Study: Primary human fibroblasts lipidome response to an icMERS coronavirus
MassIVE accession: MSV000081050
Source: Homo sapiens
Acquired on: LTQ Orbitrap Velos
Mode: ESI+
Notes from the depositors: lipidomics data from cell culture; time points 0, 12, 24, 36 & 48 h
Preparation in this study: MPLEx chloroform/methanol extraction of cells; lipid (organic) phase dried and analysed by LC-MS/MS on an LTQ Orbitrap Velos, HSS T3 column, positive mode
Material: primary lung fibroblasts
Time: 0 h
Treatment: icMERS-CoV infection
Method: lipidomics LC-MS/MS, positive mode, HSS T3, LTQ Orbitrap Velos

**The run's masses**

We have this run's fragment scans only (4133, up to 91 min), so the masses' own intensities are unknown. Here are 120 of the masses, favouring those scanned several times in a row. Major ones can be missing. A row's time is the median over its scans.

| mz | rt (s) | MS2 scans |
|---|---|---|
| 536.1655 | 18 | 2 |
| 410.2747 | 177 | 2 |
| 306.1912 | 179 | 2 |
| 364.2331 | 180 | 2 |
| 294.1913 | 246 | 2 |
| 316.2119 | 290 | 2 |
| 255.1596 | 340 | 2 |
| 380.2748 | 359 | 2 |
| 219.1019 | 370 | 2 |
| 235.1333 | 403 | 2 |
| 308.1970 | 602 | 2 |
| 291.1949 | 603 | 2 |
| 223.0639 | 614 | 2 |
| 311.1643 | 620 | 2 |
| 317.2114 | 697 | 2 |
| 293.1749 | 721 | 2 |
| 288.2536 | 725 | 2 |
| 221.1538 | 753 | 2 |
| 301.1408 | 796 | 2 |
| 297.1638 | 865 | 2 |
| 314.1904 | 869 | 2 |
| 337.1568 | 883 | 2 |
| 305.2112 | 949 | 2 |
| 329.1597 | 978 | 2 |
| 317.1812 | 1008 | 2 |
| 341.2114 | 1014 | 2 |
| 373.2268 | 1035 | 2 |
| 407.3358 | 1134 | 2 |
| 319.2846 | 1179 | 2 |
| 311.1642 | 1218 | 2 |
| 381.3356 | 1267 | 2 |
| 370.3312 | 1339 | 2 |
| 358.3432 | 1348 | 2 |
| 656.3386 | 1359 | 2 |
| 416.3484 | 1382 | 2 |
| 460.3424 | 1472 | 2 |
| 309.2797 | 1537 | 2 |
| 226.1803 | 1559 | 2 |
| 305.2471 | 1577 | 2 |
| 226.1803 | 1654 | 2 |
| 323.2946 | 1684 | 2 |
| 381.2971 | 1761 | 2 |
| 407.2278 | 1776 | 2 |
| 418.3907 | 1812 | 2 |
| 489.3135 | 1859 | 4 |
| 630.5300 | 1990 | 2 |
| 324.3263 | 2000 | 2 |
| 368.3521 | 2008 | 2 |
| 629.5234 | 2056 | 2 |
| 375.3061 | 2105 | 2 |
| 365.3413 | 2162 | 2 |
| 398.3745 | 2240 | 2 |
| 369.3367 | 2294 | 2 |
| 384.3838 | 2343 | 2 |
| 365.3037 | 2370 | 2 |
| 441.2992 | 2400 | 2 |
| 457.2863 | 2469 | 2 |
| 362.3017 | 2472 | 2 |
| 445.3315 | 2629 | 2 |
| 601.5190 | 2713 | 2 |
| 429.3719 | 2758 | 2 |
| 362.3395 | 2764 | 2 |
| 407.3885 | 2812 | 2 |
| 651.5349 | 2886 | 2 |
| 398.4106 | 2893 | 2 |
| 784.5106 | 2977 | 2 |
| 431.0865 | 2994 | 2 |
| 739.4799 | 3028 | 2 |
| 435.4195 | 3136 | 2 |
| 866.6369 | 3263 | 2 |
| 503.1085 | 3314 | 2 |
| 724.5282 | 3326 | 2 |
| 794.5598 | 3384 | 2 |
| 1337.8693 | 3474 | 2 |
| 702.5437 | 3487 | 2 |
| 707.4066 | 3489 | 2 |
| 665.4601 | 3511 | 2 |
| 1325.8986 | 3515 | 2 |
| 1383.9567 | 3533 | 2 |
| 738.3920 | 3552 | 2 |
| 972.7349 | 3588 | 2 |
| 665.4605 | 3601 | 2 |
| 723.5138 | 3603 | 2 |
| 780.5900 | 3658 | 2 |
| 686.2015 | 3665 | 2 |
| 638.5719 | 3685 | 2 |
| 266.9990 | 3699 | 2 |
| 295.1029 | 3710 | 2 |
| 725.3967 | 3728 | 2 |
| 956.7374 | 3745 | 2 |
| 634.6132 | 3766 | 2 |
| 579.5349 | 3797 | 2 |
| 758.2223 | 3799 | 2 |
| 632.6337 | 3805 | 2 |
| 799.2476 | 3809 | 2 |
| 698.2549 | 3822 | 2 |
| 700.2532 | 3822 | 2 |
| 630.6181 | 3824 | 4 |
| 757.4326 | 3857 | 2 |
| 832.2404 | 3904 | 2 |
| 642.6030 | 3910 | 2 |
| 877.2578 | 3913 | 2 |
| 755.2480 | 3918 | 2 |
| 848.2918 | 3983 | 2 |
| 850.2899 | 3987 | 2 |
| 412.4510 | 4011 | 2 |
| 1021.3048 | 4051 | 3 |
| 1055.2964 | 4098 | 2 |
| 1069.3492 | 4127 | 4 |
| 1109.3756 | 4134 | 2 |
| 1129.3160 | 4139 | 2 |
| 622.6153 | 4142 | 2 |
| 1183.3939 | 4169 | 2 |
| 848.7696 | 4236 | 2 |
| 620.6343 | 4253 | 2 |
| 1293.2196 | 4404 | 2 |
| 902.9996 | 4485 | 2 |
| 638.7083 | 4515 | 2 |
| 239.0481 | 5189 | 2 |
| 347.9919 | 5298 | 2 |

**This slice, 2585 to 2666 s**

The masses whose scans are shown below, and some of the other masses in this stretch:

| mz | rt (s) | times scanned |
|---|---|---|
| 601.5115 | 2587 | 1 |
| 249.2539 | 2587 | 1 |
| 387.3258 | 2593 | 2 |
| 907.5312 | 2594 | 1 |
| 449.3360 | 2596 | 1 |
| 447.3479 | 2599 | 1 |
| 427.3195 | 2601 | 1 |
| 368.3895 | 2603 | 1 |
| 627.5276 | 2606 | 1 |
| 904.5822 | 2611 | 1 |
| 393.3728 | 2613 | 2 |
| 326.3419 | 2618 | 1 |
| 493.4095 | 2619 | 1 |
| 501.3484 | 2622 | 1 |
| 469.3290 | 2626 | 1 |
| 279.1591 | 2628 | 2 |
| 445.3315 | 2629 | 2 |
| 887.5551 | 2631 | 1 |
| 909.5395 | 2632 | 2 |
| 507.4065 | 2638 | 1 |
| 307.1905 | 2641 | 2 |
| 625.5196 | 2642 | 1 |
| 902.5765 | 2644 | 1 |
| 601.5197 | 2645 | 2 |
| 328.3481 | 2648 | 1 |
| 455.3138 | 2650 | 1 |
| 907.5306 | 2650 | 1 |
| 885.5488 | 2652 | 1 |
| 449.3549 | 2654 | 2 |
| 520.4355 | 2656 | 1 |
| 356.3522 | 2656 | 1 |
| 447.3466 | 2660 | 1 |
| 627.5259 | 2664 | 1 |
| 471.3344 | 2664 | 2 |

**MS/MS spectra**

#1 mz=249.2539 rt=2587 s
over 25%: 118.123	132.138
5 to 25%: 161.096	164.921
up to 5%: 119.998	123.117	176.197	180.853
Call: Fragments with one fitting formula: 132.138 C7H18NO+, 118.123 C6H16NO+.

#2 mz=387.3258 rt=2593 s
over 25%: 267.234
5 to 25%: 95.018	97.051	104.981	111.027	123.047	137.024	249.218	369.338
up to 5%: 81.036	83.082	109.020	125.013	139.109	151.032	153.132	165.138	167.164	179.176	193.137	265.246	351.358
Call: Ion formula C26H43O2+; adduct and structure open. This scan alone may not settle the call.

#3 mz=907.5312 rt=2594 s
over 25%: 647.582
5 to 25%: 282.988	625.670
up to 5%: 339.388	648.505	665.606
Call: Ion formula C47H81NaO13P+; adduct and structure open. This scan alone may not settle the call.

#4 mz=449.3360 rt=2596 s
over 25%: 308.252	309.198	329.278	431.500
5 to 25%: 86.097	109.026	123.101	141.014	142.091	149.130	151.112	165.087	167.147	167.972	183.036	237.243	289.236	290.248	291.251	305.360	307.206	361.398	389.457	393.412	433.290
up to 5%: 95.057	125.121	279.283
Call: Best ion formula, uncertain: C26H45N2O4+. This scan alone may not settle the call. Some main peaks are unassigned, so the spectrum may be mixed.

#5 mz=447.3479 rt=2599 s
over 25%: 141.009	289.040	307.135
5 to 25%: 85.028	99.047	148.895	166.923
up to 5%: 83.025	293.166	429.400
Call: Best ion formula, uncertain: C28H47O4+. This scan alone may not settle the call. Some main peaks are unassigned, so the spectrum may be mixed.

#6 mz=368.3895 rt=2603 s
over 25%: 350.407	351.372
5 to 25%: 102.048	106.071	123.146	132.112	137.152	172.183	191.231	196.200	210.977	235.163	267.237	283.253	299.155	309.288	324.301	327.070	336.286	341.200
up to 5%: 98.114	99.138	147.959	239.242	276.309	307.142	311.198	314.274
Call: Best ion formula, uncertain: C24H50NO+. This scan alone may not settle the call. Some main peaks are unassigned, so the spectrum may be mixed.

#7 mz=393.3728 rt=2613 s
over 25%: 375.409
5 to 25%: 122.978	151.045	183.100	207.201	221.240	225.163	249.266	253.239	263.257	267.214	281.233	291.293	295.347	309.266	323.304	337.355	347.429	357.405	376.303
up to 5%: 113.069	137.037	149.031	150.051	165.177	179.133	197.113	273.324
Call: Best ion formula, uncertain: C26H49O2+. This scan alone may not settle the call. Some main peaks are unassigned, so the spectrum may be mixed.

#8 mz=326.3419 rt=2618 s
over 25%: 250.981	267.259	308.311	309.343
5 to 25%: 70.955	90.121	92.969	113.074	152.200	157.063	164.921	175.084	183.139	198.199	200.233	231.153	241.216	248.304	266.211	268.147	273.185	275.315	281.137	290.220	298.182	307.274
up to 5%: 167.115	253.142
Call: Best ion formula, uncertain: C21H44NO+. This scan alone may not settle the call. Some main peaks are unassigned, so the spectrum may be mixed.

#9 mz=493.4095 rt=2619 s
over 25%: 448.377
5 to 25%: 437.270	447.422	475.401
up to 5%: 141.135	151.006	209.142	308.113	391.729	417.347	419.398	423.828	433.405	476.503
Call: Neutral losses: H2O to 475.401. Formula candidates: C27H57O7+, score 0.82. If right, neutral C27H56O7, [M+H]+.

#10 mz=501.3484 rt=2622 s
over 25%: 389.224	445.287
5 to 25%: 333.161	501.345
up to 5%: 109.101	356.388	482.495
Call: C31H50O3P+; most likely C31H49O3P as [M+H]+. No structure assigned. Likely class: Benzene and substituted derivatives.
Fragment ions: 501.345 precursor; 445.287 C27H42O3P+; 389.224 C23H34O3P+; 333.161 C19H26O3P+

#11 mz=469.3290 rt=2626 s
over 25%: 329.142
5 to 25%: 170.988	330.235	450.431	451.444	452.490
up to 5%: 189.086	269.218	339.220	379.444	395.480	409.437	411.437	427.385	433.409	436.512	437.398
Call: Best ion formula, uncertain: C28H46NaO4+. This scan alone may not settle the call. Some main peaks are unassigned, so the spectrum may be mixed.

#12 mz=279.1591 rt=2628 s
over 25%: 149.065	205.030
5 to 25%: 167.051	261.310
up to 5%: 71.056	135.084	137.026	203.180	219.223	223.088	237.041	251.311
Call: Ion formula C16H23O4+; adduct and structure open. This scan alone may not settle the call. Some main peaks are unassigned, so the spectrum may be mixed.

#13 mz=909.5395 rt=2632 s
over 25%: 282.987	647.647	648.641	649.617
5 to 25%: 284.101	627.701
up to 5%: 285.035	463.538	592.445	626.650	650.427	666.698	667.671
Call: Best ion formula, uncertain: C47H81NaO13P+. The selected precursor is its M+2 isotope peak.

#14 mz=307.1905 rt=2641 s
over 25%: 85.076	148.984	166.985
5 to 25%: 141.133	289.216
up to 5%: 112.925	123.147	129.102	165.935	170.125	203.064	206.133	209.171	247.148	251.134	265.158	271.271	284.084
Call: Ion formula C18H27O4+; adduct and structure open. This scan alone may not settle the call. Some main peaks are unassigned, so the spectrum may be mixed.

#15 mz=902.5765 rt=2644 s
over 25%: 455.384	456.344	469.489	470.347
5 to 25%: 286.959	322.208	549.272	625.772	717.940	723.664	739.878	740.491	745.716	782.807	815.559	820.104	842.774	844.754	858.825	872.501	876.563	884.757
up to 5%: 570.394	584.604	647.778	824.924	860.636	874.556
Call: Best ion formula, uncertain: C47H85NO13P+. Another ion of the same compound would help confirm this.
Fragment ions: 876.563 C45H83NO13P+; 570.394 C31H57NO6P+; 470.347 C26H48NO6+; 456.344 C22H51NO6P+

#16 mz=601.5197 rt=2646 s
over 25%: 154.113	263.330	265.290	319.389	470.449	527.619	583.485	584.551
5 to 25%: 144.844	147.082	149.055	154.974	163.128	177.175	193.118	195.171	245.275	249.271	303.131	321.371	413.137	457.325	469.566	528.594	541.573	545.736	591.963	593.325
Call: Best ion formula, uncertain: C39H69O4+. This scan alone may not settle the call. Some main peaks are unassigned, so the spectrum may be mixed.

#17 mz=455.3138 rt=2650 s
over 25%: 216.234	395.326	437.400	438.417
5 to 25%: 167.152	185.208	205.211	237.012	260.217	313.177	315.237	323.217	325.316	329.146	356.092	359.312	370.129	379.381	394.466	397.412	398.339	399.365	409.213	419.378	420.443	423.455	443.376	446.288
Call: Best ion formula, uncertain: C27H44NaO4+. This scan alone may not settle the call. Some main peaks are unassigned, so the spectrum may be mixed.

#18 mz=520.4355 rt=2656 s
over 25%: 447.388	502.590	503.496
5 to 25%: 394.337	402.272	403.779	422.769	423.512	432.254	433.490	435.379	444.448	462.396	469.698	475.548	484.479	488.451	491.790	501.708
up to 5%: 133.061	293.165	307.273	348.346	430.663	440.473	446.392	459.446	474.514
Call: Best ion formula, uncertain: C32H58NO4+. This scan alone may not settle the call. Some main peaks are unassigned, so the spectrum may be mixed.

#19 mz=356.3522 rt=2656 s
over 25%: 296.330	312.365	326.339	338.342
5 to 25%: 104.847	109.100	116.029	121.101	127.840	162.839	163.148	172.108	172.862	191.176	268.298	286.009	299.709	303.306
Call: Ion formula C22H46NO2+; adduct and structure open.

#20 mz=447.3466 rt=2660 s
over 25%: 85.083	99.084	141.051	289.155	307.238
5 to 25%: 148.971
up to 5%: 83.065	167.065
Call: Best ion formula, uncertain: C28H47O4+. This scan alone may not settle the call. Some main peaks are unassigned, so the spectrum may be mixed.

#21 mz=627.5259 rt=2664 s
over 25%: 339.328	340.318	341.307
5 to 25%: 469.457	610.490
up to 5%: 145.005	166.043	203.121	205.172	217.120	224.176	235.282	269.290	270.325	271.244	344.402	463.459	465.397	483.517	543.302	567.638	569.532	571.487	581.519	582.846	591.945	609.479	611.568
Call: Best ion formula, uncertain: C41H69O4+. The selected precursor is its M+2 isotope peak.

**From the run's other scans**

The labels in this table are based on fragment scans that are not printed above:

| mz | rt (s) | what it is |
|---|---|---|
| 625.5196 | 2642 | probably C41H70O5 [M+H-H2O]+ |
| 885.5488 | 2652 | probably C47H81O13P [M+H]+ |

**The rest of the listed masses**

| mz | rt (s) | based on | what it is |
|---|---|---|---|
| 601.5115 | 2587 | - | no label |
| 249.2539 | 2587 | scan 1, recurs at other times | no label (perhaps background, or a peak's tail) |
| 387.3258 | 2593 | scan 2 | probably C26H43O2+ |
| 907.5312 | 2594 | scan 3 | probably C47H81NaO13P+ |
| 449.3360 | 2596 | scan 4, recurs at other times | tentatively C26H45N2O4+ (the spectrum may be mixed) (perhaps background, or a peak's tail) |
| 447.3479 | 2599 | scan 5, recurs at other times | tentatively C28H47O4+ (the spectrum may be mixed) (perhaps background, or a peak's tail) |
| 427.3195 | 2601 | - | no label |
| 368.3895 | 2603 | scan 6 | tentatively C24H50NO+ (the spectrum may be mixed) |
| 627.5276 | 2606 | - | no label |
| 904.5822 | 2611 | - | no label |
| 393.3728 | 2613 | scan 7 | tentatively C26H49O2+ (the spectrum may be mixed) |
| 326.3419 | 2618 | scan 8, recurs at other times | tentatively C21H44NO+ (the spectrum may be mixed) (perhaps background, or a peak's tail) |
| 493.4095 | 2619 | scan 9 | no label |
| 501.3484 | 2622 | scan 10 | probably C31H49O3P [M+H]+ |
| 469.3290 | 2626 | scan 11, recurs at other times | tentatively C28H46NaO4+ (the spectrum may be mixed) (perhaps background, or a peak's tail) |
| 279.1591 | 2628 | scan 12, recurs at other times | probably C16H23O4+ (the spectrum may be mixed) (perhaps background, or a peak's tail) |
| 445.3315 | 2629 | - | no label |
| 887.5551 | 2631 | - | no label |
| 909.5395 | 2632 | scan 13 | perhaps an isotope peak of C47H81NaO13P+ |
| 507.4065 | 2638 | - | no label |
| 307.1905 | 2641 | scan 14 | probably C18H27O4+ (the spectrum may be mixed) |
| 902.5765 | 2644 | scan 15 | tentatively C47H85NO13P+ |
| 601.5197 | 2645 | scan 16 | tentatively C39H69O4+ (the spectrum may be mixed) |
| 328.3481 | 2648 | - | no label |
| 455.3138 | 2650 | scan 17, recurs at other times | tentatively C27H44NaO4+ (the spectrum may be mixed) (perhaps background, or a peak's tail) |
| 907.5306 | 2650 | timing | probably [M+Na]+ of the molecule that gives 885.5488 (C47H81O13P) |
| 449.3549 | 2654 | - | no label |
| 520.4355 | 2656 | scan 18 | tentatively C32H58NO4+ (the spectrum may be mixed) |
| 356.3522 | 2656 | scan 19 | probably C22H46NO2+ |
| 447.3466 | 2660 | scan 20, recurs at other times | tentatively C28H47O4+ (the spectrum may be mixed) (perhaps background, or a peak's tail) |
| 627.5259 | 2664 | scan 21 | perhaps an isotope peak of C41H69O4+ |
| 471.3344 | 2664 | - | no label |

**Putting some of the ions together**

- At 2652 s, 2 masses probably come from one molecule, C47H81O13P: 885.5488 [M+H]+ and 907.5306 [M+Na]+.